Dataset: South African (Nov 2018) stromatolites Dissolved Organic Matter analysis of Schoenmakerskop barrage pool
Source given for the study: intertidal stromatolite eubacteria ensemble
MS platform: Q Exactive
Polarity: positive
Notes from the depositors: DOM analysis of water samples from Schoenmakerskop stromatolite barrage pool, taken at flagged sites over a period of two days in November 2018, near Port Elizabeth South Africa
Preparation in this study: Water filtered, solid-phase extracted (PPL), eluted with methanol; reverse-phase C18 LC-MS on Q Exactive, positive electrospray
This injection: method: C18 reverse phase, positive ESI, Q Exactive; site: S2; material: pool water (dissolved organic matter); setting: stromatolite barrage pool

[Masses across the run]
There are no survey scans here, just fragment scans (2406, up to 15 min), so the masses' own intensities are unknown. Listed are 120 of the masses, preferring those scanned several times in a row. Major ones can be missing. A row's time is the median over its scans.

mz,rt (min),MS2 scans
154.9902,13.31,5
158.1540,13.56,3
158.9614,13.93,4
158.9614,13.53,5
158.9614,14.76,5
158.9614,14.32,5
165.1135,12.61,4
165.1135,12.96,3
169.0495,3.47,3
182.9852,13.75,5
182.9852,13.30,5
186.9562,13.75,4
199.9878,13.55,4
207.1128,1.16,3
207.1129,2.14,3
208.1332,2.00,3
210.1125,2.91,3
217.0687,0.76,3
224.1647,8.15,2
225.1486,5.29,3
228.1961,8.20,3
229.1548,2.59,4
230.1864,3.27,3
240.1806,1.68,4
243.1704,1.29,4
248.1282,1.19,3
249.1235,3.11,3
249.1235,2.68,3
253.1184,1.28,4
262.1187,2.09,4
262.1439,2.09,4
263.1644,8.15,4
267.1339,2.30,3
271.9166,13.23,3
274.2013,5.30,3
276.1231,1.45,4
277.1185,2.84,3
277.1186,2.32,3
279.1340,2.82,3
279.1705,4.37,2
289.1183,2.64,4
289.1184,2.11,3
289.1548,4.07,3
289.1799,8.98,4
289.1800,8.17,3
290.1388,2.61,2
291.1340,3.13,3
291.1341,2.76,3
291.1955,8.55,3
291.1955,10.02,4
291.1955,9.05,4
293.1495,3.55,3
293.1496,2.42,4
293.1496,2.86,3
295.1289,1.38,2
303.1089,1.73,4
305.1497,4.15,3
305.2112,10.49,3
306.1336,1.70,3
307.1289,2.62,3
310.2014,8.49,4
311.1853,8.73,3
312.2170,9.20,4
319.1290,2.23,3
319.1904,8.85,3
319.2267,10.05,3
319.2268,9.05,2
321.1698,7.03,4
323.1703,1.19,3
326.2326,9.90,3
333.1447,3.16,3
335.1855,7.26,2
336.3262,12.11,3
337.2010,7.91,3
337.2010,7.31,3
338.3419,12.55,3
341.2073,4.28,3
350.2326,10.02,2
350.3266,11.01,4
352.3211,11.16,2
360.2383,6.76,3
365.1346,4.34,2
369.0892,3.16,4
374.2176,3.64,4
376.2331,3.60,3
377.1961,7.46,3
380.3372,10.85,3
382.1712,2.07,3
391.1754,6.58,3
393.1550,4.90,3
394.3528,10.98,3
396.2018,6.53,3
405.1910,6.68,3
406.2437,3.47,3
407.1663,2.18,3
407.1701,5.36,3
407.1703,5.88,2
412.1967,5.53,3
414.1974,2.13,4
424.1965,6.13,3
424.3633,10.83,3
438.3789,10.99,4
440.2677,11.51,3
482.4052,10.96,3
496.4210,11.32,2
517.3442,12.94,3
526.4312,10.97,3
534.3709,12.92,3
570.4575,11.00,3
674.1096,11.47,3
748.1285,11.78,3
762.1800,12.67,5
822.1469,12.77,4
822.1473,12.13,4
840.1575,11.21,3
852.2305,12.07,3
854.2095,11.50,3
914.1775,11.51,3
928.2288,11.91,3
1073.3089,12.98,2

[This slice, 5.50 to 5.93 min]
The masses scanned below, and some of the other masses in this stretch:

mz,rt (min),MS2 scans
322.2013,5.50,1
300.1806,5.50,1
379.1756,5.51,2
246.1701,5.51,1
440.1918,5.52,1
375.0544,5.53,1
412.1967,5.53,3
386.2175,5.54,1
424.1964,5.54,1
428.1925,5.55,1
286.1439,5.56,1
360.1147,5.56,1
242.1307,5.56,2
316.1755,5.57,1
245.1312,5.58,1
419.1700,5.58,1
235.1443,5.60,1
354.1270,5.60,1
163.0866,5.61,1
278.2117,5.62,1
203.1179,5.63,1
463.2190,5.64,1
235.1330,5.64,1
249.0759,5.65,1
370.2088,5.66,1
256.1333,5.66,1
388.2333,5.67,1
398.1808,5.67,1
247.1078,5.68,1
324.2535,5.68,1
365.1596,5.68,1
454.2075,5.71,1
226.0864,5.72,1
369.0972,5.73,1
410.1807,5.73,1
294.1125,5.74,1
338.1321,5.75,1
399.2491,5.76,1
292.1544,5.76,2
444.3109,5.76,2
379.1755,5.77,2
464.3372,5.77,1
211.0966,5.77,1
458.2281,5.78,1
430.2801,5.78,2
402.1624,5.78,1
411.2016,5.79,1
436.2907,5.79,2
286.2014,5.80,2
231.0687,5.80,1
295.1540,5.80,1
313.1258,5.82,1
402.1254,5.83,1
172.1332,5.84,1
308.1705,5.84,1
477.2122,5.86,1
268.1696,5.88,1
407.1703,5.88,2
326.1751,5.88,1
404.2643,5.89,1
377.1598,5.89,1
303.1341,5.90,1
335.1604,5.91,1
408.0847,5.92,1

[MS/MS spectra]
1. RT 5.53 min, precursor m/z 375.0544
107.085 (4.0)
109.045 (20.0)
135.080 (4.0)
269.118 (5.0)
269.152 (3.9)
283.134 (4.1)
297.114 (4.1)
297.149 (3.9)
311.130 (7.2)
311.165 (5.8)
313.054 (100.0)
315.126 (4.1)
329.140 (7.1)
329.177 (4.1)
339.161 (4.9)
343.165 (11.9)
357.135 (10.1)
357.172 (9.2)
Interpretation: Assigned product ions: 313.054 C17H11ClFN2O+, 109.045 C7H6F+. Ion formula probably C18H13ClFN2O4+.

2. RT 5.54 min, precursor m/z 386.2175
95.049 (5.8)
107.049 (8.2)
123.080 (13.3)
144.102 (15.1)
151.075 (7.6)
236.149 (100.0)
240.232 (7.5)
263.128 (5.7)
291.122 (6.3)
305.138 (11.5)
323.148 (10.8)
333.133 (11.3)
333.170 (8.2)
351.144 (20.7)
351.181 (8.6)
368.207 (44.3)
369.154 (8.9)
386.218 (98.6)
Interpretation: Level 4: C19H32NO7+.

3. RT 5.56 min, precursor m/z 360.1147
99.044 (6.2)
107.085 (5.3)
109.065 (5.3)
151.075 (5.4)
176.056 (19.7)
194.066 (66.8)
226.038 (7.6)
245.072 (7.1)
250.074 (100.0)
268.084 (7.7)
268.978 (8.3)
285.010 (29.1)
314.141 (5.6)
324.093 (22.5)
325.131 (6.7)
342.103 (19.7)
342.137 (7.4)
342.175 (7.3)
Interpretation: Precursor loses H2O to 342.103. Ion formula probably C19H19N3NaOS+. This ion alone may not settle the call.

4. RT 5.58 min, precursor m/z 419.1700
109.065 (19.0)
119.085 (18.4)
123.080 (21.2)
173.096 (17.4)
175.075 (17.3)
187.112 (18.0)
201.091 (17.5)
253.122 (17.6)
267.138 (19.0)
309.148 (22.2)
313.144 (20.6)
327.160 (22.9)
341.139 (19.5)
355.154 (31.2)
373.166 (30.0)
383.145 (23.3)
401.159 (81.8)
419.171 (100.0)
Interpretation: Fragment formulas: 401.159 C22H25O7+, 355.154 C21H23O5+, 327.160 C20H23O4+. Ion formula C22H27O8+; adduct and structure open.

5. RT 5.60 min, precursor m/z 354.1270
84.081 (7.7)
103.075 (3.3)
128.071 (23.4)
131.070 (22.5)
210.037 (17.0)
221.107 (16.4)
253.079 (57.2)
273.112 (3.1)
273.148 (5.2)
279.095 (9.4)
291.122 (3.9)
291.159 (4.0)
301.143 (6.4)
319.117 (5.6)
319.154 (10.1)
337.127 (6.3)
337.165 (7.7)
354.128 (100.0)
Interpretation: C19H20N3O2S+; most likely C19H19N3O2S as [M+H]+. No structure assigned. Likely class: Benzothiazepines.
Ranked candidates for C19H19N3O2S [M+H]+: 0.10 O=C(O)CN1CCN(C2=Nc3ccccc3Sc3ccccc32)CC1 (in silico) | 0.90 something else

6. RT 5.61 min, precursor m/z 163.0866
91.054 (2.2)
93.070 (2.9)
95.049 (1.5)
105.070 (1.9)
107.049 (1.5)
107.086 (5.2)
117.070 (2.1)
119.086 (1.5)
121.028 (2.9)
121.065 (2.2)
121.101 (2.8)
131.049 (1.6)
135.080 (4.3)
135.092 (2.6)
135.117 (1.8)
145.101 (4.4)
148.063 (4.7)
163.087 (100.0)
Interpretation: Precursor loses CO to 135.092. C9H11N2O+; most likely C9H10N2O as [M+H]+. No structure assigned.

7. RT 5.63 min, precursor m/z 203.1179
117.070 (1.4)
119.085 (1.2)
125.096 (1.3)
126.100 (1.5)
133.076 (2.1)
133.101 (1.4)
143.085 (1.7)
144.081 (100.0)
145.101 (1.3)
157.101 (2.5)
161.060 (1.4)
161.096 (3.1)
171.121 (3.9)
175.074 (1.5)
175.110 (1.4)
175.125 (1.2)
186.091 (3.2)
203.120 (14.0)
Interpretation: Ion formula C12H15N2O+; adduct and structure open.

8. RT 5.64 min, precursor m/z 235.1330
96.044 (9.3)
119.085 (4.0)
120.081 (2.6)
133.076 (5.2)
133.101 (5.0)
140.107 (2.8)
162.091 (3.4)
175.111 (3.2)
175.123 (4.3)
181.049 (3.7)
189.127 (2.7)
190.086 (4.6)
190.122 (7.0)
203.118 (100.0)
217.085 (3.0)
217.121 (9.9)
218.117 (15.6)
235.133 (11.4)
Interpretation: Ion formula C14H19O3+; adduct and structure open. This scan alone may not settle the call. Much of the strong signal is not assigned to this ion.

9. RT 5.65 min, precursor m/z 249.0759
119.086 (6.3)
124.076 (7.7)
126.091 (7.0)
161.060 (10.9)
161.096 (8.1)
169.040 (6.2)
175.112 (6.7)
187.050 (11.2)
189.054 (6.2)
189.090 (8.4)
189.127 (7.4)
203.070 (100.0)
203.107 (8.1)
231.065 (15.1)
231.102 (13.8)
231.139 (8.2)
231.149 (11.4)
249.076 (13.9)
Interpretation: Precursor loses H2O to 231.065, CH2O2 to 203.070. Fragments: 231.065 C13H11O4+, 203.070 C12H11O3+, 161.096 C11H13O+, 161.060 C10H9O2+. C13H13O5+; most likely C13H12O5 as [M+H]+. No structure assigned.

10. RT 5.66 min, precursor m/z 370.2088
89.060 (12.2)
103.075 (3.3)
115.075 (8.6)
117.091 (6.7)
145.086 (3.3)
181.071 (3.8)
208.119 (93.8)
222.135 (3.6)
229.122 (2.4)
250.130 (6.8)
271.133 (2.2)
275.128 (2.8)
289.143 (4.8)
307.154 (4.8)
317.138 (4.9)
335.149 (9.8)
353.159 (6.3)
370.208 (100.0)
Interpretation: Low-mass fragments fit 117.091 C6H13O2+, 115.075 C6H11O2+, 89.060 C4H9O2+. Formula: undetermined. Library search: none.

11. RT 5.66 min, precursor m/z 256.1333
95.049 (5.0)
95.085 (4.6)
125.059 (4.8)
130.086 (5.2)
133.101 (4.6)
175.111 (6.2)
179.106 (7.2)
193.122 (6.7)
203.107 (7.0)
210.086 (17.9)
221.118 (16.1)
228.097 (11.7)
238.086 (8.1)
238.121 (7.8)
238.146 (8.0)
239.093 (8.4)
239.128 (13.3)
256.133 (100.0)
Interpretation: Ion formula probably C16H18NO2+.

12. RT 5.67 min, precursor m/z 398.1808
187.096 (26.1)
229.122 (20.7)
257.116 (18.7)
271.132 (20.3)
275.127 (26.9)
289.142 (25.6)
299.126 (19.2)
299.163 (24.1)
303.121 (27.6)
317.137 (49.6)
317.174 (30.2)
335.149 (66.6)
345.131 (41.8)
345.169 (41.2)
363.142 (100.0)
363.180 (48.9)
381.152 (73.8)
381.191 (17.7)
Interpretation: C19H28NO8+; most likely C19H24O8 as [M+NH4]+. No structure assigned.

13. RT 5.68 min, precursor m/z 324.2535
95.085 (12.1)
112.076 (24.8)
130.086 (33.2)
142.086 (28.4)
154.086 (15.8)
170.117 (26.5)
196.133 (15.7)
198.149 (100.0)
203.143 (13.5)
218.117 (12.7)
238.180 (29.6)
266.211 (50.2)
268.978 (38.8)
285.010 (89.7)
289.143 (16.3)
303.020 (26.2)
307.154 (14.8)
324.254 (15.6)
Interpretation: Ion formula C19H34NO3+; adduct and structure open.

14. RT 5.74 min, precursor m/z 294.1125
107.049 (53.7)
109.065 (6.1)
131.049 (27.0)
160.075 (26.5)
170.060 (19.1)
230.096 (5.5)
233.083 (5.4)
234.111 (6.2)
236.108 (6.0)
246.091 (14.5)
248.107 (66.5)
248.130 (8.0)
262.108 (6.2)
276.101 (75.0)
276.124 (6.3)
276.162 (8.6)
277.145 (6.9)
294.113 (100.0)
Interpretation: Assigned ions: 276.101 C18H14NO2+, 248.107 C17H14NO+, 170.060 C11H8NO+, 160.075 C10H10NO+, 131.049 C9H7O+, 107.049 C7H7O+. Ion formula C18H16NO3+; adduct and structure open.
Ranked candidates for C18H15NO3 [M+H]+: 0.16 O=C(Cc1ccc(O)cc1)C(=O)Cc1c[nH]c2ccccc12 (in silico) | 0.84 something else

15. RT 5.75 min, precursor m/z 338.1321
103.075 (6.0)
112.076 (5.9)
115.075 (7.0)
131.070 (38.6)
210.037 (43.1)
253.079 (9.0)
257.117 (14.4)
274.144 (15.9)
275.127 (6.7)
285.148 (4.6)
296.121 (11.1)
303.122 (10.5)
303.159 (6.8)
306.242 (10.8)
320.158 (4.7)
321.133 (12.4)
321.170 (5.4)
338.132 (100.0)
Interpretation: Precursor loses C2H2O to 296.121. C19H20N3OS+; most likely C19H19N3OS as [M+H]+. No structure assigned.

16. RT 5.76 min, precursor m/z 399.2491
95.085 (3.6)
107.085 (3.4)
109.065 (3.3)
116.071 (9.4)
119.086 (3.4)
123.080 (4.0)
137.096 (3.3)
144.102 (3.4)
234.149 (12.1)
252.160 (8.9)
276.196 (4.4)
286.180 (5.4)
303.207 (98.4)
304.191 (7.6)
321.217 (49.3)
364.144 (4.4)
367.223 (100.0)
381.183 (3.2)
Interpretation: Precursor loses CH4O to 367.223. Ion formula probably C20H35N2O6+.

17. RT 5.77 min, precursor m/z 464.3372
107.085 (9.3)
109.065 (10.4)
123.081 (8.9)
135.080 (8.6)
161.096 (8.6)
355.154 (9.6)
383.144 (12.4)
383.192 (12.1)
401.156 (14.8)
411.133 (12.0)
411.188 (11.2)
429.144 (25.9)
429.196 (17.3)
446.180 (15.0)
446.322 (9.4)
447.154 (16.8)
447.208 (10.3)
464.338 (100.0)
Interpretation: Ion formula probably C27H46NO5+. This spectrum alone may not be enough to confirm it.

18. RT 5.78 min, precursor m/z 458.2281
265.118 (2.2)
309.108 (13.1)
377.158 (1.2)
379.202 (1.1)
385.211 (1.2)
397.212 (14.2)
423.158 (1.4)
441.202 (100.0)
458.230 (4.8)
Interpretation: Precursor loses NH3 to 441.202. Fragments: 441.202 C24H29N2O6+, 397.212 C23H29N2O4+, 309.108 C14H17N2O6+. Ion formula probably C24H32N3O6+.

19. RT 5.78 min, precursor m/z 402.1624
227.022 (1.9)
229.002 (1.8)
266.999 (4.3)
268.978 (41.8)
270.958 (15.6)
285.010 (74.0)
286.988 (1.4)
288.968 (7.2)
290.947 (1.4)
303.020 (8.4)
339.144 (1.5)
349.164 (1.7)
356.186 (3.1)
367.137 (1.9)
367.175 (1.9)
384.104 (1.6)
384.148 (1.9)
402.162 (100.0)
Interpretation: Likely siloxane background ion.

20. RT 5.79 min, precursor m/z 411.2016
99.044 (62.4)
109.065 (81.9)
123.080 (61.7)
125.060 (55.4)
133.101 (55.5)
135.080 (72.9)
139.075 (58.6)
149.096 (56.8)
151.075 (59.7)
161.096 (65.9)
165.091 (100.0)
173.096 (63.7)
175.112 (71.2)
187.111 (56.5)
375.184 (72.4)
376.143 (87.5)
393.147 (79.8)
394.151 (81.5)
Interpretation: C21H31O8+; most likely C21H30O8 as [M+H]+. No structure assigned.

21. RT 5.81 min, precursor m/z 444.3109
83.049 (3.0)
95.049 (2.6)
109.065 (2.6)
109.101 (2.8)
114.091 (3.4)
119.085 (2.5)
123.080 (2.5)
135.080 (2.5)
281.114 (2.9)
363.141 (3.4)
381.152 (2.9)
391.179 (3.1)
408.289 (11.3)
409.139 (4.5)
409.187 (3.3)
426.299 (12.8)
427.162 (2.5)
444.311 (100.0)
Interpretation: Precursor loses H2O to 426.299, 2 H2O to 408.289. Peaks explained: 426.299 C27H40NO3+, 408.289 C27H38NO2+, 114.091 C6H12NO+, 83.049 C5H7O+. C27H42NO4+; most likely C27H41NO4 as [M+H]+. No structure assigned. Likely class: Steroids and steroid derivatives.

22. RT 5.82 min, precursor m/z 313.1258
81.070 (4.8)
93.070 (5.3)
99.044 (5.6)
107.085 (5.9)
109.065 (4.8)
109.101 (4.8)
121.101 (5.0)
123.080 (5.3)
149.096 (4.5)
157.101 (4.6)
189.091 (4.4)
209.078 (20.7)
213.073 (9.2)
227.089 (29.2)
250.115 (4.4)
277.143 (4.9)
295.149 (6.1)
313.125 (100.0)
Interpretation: C13H22NaO7+; most likely C13H22O7 as [M+Na]+. No structure assigned.

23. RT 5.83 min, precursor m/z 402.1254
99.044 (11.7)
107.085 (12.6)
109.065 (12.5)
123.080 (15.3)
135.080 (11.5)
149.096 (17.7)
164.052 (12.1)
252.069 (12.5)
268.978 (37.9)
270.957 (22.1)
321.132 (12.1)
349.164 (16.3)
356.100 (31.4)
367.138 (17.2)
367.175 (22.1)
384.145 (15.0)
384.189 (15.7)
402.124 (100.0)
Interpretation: Low-mass fragments fit 149.096 C10H13O+, 123.080 C8H11O+, 109.065 C7H9O+, 107.085 C8H11+, 99.044 C5H7O2+. Formula: undetermined. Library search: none.

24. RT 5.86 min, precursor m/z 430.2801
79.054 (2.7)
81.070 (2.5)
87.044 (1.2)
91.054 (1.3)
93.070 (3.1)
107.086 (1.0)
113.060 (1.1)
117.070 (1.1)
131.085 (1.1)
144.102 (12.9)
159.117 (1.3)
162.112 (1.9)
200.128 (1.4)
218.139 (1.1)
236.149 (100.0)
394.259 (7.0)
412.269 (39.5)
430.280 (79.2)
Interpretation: C22H40NO7+; most likely C22H39NO7 as [M+H]+. No structure assigned.

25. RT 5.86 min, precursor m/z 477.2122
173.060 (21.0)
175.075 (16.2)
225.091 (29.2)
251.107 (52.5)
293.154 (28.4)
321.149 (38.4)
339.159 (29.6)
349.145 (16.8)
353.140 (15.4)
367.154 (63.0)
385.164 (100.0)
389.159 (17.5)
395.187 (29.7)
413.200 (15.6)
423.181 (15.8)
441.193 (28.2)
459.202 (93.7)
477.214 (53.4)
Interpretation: Precursor loses H2O to 459.202, 3 H2O to 423.181. Assigned product ions: 459.202 C25H31O8+, 385.164 C22H25O6+. C25H33O9+; most likely C25H32O9 as [M+H]+. No structure assigned.

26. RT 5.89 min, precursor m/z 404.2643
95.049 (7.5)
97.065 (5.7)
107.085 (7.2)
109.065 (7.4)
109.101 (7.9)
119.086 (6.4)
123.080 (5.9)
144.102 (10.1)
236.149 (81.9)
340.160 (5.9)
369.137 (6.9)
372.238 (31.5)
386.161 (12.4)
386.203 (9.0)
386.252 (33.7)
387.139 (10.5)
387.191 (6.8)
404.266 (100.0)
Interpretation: Precursor loses CH4O to 372.238. Assigned ions: 372.238 C19H34NO6+, 236.149 C10H22NO5+, 144.102 C7H14NO2+, 109.101 C8H13+. Ion formula probably C20H38NO7+.

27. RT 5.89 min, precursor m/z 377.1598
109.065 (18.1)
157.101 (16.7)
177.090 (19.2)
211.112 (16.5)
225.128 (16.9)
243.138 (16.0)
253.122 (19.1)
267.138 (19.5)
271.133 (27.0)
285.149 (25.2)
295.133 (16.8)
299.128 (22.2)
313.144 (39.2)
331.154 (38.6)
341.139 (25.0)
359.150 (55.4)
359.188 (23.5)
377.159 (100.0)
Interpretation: Precursor loses H2O to 359.150, 2 H2O to 341.139, CH2O2 to 331.154, CH2O2 + H2O to 313.144. C20H25O7+; most likely C20H24O7 as [M+H]+. No structure assigned.
Ranked candidates for C20H24O7 [M+H]+: 0.19 Ailanthone, C=C1C(O)C2(O)OCC34C(CC5C(C)=CC(=O)C(O)C5(C)C23)OC(=O)CC14 | 0.03 Shinjudilactone, CC1=CC(=O)C(O)C2(C)C1CC1OC(=O)CC3C(C)C4(O)C(=O)OCC13C42 | 0.78 something else

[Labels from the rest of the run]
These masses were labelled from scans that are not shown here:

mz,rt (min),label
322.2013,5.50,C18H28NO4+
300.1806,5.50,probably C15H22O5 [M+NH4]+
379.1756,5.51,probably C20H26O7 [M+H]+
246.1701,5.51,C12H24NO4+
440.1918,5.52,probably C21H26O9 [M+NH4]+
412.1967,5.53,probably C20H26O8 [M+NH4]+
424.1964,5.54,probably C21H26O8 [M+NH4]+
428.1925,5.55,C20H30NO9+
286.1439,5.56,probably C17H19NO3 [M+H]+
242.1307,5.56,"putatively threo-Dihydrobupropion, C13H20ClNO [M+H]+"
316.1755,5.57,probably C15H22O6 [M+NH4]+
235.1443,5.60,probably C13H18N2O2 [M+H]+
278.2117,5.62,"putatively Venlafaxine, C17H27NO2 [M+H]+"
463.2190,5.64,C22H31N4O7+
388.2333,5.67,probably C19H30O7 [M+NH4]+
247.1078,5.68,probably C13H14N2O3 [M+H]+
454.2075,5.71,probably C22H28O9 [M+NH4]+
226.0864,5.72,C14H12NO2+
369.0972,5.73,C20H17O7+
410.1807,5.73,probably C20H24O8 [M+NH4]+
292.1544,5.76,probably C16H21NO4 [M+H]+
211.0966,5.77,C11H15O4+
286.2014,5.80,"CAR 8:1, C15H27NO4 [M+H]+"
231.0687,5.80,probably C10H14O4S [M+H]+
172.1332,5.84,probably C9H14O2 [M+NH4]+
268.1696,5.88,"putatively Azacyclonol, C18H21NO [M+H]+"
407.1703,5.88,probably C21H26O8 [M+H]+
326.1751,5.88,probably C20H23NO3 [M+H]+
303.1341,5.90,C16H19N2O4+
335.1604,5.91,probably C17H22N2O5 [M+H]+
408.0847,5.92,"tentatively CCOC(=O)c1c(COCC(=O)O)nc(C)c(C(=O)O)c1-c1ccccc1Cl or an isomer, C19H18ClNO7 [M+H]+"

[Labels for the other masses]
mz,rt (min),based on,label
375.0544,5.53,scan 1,tentatively C18H13ClFN2O4+
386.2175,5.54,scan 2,C19H32NO7+
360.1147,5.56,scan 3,tentatively C19H19N3NaOS+
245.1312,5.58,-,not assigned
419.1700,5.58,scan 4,C22H27O8+
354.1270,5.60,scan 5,probably C19H19N3O2S [M+H]+
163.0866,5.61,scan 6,probably C9H10N2O [M+H]+
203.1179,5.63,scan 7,C12H15N2O+
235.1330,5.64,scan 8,probably C14H19O3+ (the spectrum may be mixed)
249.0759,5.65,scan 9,probably C13H12O5 [M+H]+
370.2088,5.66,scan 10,not assigned
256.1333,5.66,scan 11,tentatively C16H18NO2+
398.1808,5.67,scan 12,probably C19H24O8 [M+NH4]+
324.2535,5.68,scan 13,C19H34NO3+
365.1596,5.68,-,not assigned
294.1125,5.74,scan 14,C18H16NO3+
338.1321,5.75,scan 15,probably C19H19N3OS [M+H]+
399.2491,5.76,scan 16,tentatively C20H35N2O6+
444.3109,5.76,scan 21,probably C27H41NO4 [M+H]+
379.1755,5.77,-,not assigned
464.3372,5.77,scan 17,tentatively C27H46NO5+
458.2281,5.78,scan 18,tentatively C24H32N3O6+
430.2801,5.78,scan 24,probably C22H39NO7 [M+H]+
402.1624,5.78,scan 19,probably a siloxane background ion
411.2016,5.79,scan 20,probably C21H30O8 [M+H]+
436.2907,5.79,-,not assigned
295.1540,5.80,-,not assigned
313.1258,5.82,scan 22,probably C13H22O7 [M+Na]+
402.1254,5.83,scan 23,not assigned
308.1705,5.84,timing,probably [M+NH4]+ of the molecule that gives 313.1258 (C13H22O7)
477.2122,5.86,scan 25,probably C25H32O9 [M+H]+
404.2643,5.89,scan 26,tentatively C20H38NO7+
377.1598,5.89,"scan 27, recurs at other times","probably C20H24O7 [M+H]+ (perhaps background, or a peak's tail)"

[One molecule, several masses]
- At 5.82 min, 2 masses probably come from one molecule, C13H22O7: 313.1258 [M+Na]+ and 308.1705 [M+NH4]+.